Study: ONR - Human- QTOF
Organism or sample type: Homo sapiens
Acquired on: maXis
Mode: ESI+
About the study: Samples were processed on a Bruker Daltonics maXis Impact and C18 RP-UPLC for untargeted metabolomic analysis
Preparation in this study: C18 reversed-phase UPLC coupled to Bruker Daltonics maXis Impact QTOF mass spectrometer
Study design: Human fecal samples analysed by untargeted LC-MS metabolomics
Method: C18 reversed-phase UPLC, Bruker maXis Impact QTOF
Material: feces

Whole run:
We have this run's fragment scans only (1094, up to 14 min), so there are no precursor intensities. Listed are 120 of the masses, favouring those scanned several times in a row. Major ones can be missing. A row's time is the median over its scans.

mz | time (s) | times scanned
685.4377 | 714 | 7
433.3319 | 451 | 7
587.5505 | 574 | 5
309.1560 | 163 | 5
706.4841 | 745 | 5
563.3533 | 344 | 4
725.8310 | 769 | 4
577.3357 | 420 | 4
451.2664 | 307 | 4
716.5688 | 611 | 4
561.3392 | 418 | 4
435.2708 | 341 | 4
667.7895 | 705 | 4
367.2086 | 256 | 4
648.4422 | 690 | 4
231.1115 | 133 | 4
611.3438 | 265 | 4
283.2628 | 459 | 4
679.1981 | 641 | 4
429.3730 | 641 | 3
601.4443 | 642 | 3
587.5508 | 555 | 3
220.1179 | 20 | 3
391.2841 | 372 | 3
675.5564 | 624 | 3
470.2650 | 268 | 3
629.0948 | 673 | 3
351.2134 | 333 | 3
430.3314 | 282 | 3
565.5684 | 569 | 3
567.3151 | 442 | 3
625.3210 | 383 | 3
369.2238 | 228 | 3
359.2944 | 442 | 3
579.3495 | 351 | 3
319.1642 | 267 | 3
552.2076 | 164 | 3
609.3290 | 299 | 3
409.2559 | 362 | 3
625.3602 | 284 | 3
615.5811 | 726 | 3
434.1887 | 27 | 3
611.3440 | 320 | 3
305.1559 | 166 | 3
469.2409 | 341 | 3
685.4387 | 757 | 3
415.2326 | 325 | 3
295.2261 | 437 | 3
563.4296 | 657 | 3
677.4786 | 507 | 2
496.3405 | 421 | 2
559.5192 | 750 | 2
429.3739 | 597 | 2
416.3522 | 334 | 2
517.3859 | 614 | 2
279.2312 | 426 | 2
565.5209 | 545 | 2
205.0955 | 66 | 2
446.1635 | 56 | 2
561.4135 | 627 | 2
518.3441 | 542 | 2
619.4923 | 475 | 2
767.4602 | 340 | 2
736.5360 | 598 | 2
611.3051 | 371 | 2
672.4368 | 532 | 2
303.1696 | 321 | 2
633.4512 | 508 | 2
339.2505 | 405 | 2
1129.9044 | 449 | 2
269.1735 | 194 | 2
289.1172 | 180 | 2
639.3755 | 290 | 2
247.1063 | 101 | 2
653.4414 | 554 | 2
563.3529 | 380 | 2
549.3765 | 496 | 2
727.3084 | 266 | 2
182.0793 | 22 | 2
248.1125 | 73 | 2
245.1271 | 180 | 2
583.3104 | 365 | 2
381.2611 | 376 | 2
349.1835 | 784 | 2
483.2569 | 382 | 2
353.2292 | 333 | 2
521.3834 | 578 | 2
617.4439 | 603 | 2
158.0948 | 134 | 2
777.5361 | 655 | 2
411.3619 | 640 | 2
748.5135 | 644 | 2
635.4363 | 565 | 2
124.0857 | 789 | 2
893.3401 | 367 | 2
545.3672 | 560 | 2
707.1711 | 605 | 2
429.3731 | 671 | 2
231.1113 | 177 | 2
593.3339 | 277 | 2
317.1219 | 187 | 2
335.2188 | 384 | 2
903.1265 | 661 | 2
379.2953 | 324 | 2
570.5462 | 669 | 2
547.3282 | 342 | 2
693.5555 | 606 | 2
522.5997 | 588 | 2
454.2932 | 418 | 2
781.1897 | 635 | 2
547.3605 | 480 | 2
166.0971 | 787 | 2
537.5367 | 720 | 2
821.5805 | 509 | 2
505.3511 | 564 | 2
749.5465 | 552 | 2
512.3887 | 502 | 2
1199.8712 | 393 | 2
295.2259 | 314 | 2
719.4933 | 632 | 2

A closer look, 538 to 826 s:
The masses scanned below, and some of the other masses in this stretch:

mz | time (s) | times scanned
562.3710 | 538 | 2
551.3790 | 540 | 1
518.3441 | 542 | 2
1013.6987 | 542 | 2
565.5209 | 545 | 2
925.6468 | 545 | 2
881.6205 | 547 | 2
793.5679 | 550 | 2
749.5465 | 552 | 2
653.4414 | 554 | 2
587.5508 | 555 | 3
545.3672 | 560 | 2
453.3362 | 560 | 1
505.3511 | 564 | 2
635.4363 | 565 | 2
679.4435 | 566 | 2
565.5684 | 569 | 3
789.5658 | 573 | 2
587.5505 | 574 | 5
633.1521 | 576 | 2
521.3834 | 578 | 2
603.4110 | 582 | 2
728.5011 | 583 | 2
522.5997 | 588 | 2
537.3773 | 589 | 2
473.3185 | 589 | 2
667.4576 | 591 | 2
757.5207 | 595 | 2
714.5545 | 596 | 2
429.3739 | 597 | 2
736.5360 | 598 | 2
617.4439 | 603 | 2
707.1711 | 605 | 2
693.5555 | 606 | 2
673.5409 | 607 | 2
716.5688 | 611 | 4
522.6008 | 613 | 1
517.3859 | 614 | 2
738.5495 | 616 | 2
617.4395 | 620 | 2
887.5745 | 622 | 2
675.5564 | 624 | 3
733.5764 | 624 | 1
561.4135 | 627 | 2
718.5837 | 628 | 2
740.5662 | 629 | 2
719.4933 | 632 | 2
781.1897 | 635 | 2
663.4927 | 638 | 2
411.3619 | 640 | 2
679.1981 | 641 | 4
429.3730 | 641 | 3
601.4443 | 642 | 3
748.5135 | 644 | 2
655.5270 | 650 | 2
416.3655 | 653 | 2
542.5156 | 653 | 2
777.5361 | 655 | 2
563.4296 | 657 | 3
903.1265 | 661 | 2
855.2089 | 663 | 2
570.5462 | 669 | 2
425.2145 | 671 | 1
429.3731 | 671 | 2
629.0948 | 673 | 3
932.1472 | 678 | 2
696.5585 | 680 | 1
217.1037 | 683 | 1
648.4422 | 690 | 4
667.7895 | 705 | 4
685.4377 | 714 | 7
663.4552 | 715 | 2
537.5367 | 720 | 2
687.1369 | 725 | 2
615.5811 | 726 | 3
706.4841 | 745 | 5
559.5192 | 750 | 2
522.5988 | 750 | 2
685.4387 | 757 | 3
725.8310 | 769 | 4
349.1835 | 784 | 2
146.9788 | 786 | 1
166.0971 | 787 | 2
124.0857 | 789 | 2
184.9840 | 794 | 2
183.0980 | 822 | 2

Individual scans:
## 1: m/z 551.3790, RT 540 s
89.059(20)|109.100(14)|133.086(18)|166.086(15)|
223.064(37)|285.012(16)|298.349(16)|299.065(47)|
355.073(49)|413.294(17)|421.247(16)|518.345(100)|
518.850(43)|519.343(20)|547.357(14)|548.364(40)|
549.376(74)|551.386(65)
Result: By mass alone: 89.059 C4H9O2+. Commonly read as 89.059 (polyethylene glycol unit), though other structures fit.

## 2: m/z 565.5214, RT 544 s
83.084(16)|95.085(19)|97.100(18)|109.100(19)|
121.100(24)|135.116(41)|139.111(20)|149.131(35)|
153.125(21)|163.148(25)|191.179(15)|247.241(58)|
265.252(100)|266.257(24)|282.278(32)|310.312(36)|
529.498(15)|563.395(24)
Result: Composition C36H69O4+; not identified further.
Annotated peaks:
529.498 C36H65O2+ (loss of 2 H2O)
265.252 C18H33O+
247.241 C18H31+
191.179 C14H23+
163.148 C12H19+
153.125 C10H17O+
149.131 C11H17+
139.111 C9H15O+
135.116 C10H15+
121.100 C9H13+
109.100 C8H13+
97.100 C7H13+
95.085 C7H11+
83.084 C6H11+

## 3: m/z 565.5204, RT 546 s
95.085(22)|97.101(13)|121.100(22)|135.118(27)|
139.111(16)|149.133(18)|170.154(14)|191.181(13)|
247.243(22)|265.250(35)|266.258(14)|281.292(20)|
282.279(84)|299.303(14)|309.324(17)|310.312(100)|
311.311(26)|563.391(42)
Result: Tentative composition C36H69O4+. Much of the strong signal is not assigned to this ion.

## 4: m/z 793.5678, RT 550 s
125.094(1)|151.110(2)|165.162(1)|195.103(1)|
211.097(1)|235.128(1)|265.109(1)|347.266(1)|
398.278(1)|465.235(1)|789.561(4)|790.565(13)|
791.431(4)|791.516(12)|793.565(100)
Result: Composition C44H83NaO8P+; not identified further. This ion alone may not settle the call.

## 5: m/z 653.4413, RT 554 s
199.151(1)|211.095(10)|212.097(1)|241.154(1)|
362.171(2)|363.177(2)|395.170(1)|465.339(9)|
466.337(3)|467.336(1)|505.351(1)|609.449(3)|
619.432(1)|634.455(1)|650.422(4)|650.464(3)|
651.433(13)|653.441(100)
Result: Neutral losses: CO2 to 609.449.

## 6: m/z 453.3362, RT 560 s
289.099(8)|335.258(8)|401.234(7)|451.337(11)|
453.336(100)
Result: Tentative composition C30H45O3+.

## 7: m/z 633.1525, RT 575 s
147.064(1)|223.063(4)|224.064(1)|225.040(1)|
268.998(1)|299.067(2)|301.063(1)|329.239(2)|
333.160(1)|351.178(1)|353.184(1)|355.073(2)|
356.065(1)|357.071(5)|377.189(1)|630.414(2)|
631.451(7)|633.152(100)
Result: Reads as siloxane background ion. A better scan would help confirm this.

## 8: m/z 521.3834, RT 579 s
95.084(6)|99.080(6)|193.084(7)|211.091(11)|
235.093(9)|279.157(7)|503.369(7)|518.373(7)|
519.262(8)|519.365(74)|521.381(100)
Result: Tentative composition C29H54NaO6+. A better scan would help confirm this.

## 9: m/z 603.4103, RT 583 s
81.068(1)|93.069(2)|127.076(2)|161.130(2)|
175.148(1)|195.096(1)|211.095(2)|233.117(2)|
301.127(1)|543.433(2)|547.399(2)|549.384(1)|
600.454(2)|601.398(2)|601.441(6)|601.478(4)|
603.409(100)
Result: By mass alone: 127.076 C7H11O2+, 93.069 C7H9+.

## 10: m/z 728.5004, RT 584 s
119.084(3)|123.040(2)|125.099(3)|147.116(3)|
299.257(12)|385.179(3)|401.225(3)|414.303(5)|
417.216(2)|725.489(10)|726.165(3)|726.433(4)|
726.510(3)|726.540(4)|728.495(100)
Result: By mass alone: 147.116 C11H15+, 119.084 C9H11+.

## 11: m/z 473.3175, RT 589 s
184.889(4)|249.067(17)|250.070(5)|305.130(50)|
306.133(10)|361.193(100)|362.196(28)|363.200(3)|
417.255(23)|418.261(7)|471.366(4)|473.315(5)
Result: Likely formula C29H45O3P ([M+H]+, ion C29H46O3P+).

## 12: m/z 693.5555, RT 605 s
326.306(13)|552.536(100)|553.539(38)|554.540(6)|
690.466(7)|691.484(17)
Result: [M+H]+ of PE-Cer 35:0;O3, C37H77N2O7P.

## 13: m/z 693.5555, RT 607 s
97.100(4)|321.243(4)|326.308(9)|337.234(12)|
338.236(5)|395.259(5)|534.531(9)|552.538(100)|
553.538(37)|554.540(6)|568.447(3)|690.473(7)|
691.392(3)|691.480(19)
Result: Probably PE-Cer 35:0;O3, C37H77N2O7P, as [M+H]+.

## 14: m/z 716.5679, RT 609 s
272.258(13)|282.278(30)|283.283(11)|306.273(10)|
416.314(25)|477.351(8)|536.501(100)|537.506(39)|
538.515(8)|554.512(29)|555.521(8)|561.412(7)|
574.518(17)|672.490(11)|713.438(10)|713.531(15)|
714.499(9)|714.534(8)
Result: Likely formula C40H77NO9 ([M+H]+, ion C40H78NO9+). Class: Sphingolipids.
Annotated peaks:
574.518 C37H68NO3+
554.512 C34H68NO4+
538.515 C34H68NO3+
536.501 C34H66NO3+
282.278 C18H36NO+
272.258 C16H34NO2+

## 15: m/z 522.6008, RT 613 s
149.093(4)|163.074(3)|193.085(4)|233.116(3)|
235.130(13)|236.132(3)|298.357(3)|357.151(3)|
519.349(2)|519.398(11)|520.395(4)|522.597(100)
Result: Tentative composition C36H76N+. A better scan would help confirm this.

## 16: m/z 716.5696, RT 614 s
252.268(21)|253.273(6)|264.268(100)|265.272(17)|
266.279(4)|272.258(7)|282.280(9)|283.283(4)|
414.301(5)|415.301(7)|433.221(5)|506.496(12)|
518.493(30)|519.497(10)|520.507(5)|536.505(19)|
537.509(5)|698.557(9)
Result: Likely formula C40H77NO9 ([M+H]+, ion C40H78NO9+).
Annotated peaks:
520.507 C34H66NO2+
518.493 C34H64NO2+
415.301 C23H43O6+
272.258 C16H34NO2+
264.268 C18H34N+
252.268 C17H34N+

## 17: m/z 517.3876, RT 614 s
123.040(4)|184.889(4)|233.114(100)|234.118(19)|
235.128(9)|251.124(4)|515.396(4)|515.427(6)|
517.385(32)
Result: Likely formula C30H54O5 ([M+Na]+, ion C30H54NaO5+). A better scan would help confirm this.
Annotated peaks:
517.385 precursor
123.040 C5H8NaO2+

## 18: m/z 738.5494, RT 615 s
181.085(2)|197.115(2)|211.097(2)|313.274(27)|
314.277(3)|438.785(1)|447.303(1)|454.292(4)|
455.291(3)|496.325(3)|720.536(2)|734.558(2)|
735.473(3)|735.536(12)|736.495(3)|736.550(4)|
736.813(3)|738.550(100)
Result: Appears at about the same time as scan 14, and together they fit one molecule, C40H77NO9, as [M+H]+ there and [M+Na]+ here. [M+Na]+ of HexCer 34:1;O3, C40H77NO9. This ion alone may not settle the call.
Annotated peaks:
738.550 precursor
720.536 C40H75NNaO8+ (loss of H2O)
455.291 C23H44NaO7+
447.303 C25H44NaO5+
181.085 C10H13O3+

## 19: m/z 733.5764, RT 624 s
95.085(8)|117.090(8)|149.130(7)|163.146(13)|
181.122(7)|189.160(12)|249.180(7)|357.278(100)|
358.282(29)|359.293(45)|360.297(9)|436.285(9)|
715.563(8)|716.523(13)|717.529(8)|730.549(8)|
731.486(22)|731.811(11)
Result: Likely formula C48H76O5 ([M+H]+, ion C48H77O5+).
Ranked candidates for C48H76O5 [M+H]+:
0.45 CCC=CCC=CCC=CCC=CCC=CCCCCCCCC(=O)OC1CCC2(C)C(CCC3C2CC(O)C2(C)C(C(C)CCC(=O)O)CCC32)C1
0.55 not listed
Annotated peaks:
715.563 C48H75O4+ (loss of H2O)
359.293 C24H39O2+
357.278 C24H37O2+
189.160 C14H21+
181.122 C11H17O2+
163.146 C12H19+
149.130 C11H17+
117.090 C6H13O2+
95.085 C7H11+

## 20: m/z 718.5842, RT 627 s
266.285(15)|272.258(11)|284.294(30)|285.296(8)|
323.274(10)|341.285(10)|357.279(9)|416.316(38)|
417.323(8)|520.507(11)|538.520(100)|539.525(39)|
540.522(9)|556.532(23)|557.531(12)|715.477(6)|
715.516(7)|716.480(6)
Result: Composition C40H80NO9+; not identified further.

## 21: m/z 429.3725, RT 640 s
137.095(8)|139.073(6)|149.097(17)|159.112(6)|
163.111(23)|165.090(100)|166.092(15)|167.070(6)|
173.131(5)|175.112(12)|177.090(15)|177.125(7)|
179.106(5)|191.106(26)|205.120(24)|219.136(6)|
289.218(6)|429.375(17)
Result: Composition C29H49O2+; not identified further. Class: Prenol lipids.
Ranked candidates for C29H48O2 [M+H]+:
0.26 Cc1c(C)c2c(c(C)c1O)CCC(C)(C=CCC(C)CCCC(C)CCCC(C)C)O2
0.74 not listed
Annotated peaks:
219.136 C14H19O2+
205.120 C13H17O2+
191.106 C12H15O2+
179.106 C11H15O2+
177.125 C12H17O+
177.090 C11H13O2+
175.112 C12H15O+
173.131 C13H17+
165.090 C10H13O2+
163.111 C11H15O+
139.073 C8H11O2+
137.095 C9H13O+

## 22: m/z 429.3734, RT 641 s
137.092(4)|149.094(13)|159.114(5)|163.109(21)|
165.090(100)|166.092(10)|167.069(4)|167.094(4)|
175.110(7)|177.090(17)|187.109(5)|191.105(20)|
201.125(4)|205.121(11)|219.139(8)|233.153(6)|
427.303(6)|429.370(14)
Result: Composition C29H49O2+; not identified further.
Ranked candidates:
0.12 Cc1c(C)c2c(c(C)c1O)C=CC(C)(CCCC(C)CCCC(C)CCCC(C)C)O2 as [M+H]+
0.09 Tocopherylquinone, CC1=C(C)C(=O)C(CCC(C)(O)CCCC(C)CCCC(C)CCCC(C)C)=C(C)C1=O as [M+H-H2O]+
0.04 Cc1c(C)c2c(c(C)c1O)CCC(C)(CCCC(C)CCCC(C)CCCC(C)(C)O)O2 as [M+H-H2O]+
0.03 13-hydroxy-alpha-tocopherol, Cc1c(C)c2c(c(C)c1O)CCC(C)(CCCC(C)CCCC(C)CCCC(C)CO)O2 as [M+H-H2O]+
0.72 not listed
Annotated peaks:
429.370 precursor
233.153 C15H21O2+
205.121 C13H17O2+
201.125 C14H17O+
191.105 C12H15O2+
187.109 C13H15O+
177.090 C11H13O2+
175.110 C12H15O+
165.090 C10H13O2+
163.109 C11H15O+
159.114 C12H15+
149.094 C10H13O+

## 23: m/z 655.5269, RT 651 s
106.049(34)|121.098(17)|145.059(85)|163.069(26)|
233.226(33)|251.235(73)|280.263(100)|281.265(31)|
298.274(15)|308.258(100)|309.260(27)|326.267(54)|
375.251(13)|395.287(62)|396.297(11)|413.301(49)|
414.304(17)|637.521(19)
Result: Likely formula C37H70N2O7 ([M+H]+, ion C37H71N2O7+).
Ranked candidates for C37H70N2O7 [M+H]+:
0.49 CC(C)CCCCCCCCCCCC(=O)OC(CCCCCCCCCCCC(C)C)CC(=O)NCC(=O)NC(CO)C(=O)O
0.05 NAGlySer 15:0/17:0, CCCCCCCCCCCCCCC(=O)OC(CCCCCCCC)CCCCCCCC(=O)NCC(=O)NC(CO)C(=O)O
0.46 not listed
Annotated peaks:
395.287 C22H39N2O4+
326.267 C19H36NO3+
308.258 C19H34NO2+
298.274 C18H36NO2+
280.263 C18H34NO+
251.235 C17H31O+
233.226 C17H29+
163.069 C5H11N2O4+
145.059 C5H9N2O3+
106.049 C3H8NO3+

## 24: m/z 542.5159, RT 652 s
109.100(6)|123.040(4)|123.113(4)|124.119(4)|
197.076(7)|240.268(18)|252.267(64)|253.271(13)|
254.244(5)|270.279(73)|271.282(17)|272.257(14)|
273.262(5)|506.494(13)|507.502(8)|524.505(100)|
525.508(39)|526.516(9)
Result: Composition C33H68NO4+; not identified further.
Annotated peaks:
272.257 C16H34NO2+
270.279 C17H36NO+
254.244 C16H32NO+
252.267 C17H34N+
240.268 C16H34N+
109.100 C8H13+

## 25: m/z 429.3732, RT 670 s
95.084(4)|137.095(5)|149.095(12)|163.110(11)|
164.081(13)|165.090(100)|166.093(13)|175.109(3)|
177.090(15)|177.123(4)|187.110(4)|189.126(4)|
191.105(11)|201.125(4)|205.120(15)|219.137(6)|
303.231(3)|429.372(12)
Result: Likely formula C29H48O2 ([M+H]+, ion C29H49O2+). Class: Prenol lipids.
Annotated peaks:
429.372 precursor
219.137 C14H19O2+
205.120 C13H17O2+
191.105 C12H15O2+
189.126 C13H17O+
187.110 C13H15O+
177.090 C11H13O2+
165.090 C10H13O2+
163.110 C11H15O+
149.095 C10H13O+
137.095 C9H13O+

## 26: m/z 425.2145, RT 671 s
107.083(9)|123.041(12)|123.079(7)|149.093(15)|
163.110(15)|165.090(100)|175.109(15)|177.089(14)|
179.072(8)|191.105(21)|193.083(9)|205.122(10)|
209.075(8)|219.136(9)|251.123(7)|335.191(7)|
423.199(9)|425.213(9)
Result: Tentative composition C20H34NaO8+. The call may need more than this one scan.
Annotated peaks:
425.213 precursor
251.123 C12H20NaO4+
219.136 C14H19O2+
209.075 C9H14NaO4+
205.122 C13H17O2+
191.105 C12H15O2+
177.089 C11H13O2+
165.090 C10H13O2+
163.110 C11H15O+
123.079 C8H11O+
123.041 C5H8NaO2+

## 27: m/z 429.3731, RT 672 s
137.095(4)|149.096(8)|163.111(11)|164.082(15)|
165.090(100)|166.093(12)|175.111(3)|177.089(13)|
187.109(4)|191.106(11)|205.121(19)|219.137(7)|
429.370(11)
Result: Likely formula C29H48O2 ([M+H]+, ion C29H49O2+).
Annotated peaks:
429.370 precursor
219.137 C14H19O2+
205.121 C13H17O2+
191.106 C12H15O2+
177.089 C11H13O2+
165.090 C10H13O2+
163.111 C11H15O+
149.096 C10H13O+

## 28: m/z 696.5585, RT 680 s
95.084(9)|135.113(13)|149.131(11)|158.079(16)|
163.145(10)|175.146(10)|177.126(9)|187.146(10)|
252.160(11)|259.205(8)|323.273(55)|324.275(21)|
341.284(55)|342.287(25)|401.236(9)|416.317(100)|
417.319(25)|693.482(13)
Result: Composition C44H74NO5+; not identified further. A better scan would help confirm this.

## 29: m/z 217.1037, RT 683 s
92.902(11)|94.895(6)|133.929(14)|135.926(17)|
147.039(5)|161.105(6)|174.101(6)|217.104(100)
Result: Reads as inorganic or metal-containing ion.

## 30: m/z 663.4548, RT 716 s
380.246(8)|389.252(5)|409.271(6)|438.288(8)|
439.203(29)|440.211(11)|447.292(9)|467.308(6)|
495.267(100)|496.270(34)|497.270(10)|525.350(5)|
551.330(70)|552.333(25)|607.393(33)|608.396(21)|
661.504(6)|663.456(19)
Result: [M+H]+ of C42H63O4P, probably Tris(2,4-di-tert-butylphenyl)phosphate, CC(C)(C)c1ccc(OP(=O)(Oc2ccc(C(C)(C)C)cc2C(C)(C)C)Oc2ccc(C(C)(C)C)cc2C(C)(C)C)c(C(C)(C)C)c1.

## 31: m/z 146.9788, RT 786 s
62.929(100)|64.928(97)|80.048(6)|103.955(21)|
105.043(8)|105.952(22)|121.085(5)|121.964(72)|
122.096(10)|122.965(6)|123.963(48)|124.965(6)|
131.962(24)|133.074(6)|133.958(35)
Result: Reads as inorganic or metal-containing ion.

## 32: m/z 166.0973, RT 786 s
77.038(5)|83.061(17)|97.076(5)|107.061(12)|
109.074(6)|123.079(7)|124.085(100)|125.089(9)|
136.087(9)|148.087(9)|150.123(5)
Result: Likely formula C8H11N3O ([M+H]+, ion C8H12N3O+).
Ranked candidates for C8H11N3O [M+H]+:
0.05 N-(4,6-dimethylpyrimidin-2-yl)acetamide, CC(=O)Nc1nc(C)cc(C)n1
0.05 N-(2,5-dimethylpyrimidin-4-yl)acetamide, CC(=O)Nc1nc(C)ncc1C (in silico)
0.90 not listed
Annotated peaks:
148.087 C8H10N3+ (loss of H2O)
124.085 C6H10N3+ (loss of C2H2O)
109.074 C6H9N2+ (loss of C2H3NO)
107.061 C6H7N2+ (loss of C2H5NO)
97.076 C5H9N2+ (loss of C3H3NO)
83.061 C4H7N2+ (loss of C4H5NO)
77.038 C6H5+ (loss of C2H7N3O)

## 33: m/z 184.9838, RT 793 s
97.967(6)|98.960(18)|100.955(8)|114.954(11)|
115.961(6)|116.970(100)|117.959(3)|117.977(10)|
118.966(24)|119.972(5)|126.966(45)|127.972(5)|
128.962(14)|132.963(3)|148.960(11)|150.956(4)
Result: Reads as inorganic or metal-containing ion.

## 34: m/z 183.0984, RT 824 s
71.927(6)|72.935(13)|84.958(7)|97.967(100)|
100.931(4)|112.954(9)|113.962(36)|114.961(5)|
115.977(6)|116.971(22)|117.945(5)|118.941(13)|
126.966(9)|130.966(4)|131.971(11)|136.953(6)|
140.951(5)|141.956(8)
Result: Reads as inorganic or metal-containing ion.

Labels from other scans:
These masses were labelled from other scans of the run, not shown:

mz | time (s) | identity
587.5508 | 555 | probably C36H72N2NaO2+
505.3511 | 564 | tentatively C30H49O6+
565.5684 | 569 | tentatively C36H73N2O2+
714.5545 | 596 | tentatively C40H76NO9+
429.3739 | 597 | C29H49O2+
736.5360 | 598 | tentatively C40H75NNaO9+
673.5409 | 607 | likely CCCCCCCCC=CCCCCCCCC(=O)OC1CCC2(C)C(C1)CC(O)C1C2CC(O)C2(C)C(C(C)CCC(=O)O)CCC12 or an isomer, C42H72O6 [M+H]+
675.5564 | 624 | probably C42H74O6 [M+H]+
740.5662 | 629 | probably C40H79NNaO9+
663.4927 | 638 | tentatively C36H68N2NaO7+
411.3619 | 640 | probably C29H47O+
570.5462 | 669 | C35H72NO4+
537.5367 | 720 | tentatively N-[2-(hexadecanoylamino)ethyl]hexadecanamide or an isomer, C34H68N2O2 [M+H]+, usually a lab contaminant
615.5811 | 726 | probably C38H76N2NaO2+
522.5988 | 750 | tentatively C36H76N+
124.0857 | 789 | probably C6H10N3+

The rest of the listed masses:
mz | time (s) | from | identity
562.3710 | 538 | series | likely an ethoxylated polymer, in a series 44.026 Da apart in neutral mass
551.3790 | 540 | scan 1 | not assigned
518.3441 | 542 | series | likely an ethoxylated polymer, in a series 44.026 Da apart in neutral mass
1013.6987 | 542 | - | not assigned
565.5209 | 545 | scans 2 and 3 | C36H69O4+
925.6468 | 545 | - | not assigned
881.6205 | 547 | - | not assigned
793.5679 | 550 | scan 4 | probably C44H83NaO8P+
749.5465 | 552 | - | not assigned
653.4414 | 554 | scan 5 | not assigned
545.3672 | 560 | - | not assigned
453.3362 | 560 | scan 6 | tentatively C30H45O3+
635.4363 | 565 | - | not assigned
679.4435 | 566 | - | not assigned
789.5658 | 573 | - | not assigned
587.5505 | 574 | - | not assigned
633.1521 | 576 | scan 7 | probably a siloxane background ion
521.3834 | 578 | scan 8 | tentatively C29H54NaO6+
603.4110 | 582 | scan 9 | not assigned
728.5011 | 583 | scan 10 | not assigned
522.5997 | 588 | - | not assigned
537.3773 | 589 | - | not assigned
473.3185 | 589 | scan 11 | probably C29H45O3P [M+H]+
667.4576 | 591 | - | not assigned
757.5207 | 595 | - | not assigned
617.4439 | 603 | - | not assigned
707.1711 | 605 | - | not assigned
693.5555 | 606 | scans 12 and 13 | PE-Cer 35:0;O3, C37H77N2O7P [M+H]+
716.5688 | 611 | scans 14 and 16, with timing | probably [M+H]+ of the molecule that gives 738.5495 (likely HexCer 34:1;O3)
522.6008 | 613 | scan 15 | tentatively C36H76N+
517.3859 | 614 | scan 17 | probably C30H54O5 [M+Na]+
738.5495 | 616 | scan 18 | likely HexCer 34:1;O3, C40H77NO9 [M+Na]+
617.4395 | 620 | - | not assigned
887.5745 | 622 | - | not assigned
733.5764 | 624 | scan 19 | probably C48H76O5 [M+H]+
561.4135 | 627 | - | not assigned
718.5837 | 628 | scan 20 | probably C40H80NO9+
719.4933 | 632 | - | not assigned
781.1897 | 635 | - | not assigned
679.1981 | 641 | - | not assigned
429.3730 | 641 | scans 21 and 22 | C29H49O2+
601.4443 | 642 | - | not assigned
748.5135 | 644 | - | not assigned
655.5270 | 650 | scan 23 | probably C37H70N2O7 [M+H]+
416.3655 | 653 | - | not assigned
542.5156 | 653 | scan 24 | C33H68NO4+
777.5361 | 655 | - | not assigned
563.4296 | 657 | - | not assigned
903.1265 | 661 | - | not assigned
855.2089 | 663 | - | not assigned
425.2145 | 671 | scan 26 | tentatively C20H34NaO8+
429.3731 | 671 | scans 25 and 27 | probably C29H48O2 [M+H]+
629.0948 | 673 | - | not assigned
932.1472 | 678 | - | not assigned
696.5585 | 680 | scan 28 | probably C44H74NO5+
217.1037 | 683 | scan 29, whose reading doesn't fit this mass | not assigned
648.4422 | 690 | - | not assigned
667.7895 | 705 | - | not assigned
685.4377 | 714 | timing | probably [M+Na]+ of the molecule that gives 663.4552 (likely Tris(2,4-di-tert-butylphenyl)phosphate), usually a lab contaminant
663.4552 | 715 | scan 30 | likely Tris(2,4-di-tert-butylphenyl)phosphate, C42H63O4P [M+H]+, usually a lab contaminant
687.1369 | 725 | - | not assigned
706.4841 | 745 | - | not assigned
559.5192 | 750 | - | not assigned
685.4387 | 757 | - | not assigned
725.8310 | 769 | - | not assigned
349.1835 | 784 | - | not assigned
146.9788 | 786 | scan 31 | probably an inorganic or metal-containing ion
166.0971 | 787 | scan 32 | probably C8H11N3O [M+H]+
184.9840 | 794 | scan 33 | probably an inorganic or metal-containing ion
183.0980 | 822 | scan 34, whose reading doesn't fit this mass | not assigned

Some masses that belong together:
- At 616 s, 2 masses probably come from one molecule, likely HexCer 34:1;O3 (C40H77NO9): 738.5495 [M+Na]+ and 716.5688 [M+H]+.
- At 715 s, 2 masses probably come from one molecule, likely Tris(2,4-di-tert-butylphenyl)phosphate (C42H63O4P), usually a lab contaminant: 663.4552 [M+H]+ and 685.4377 [M+Na]+.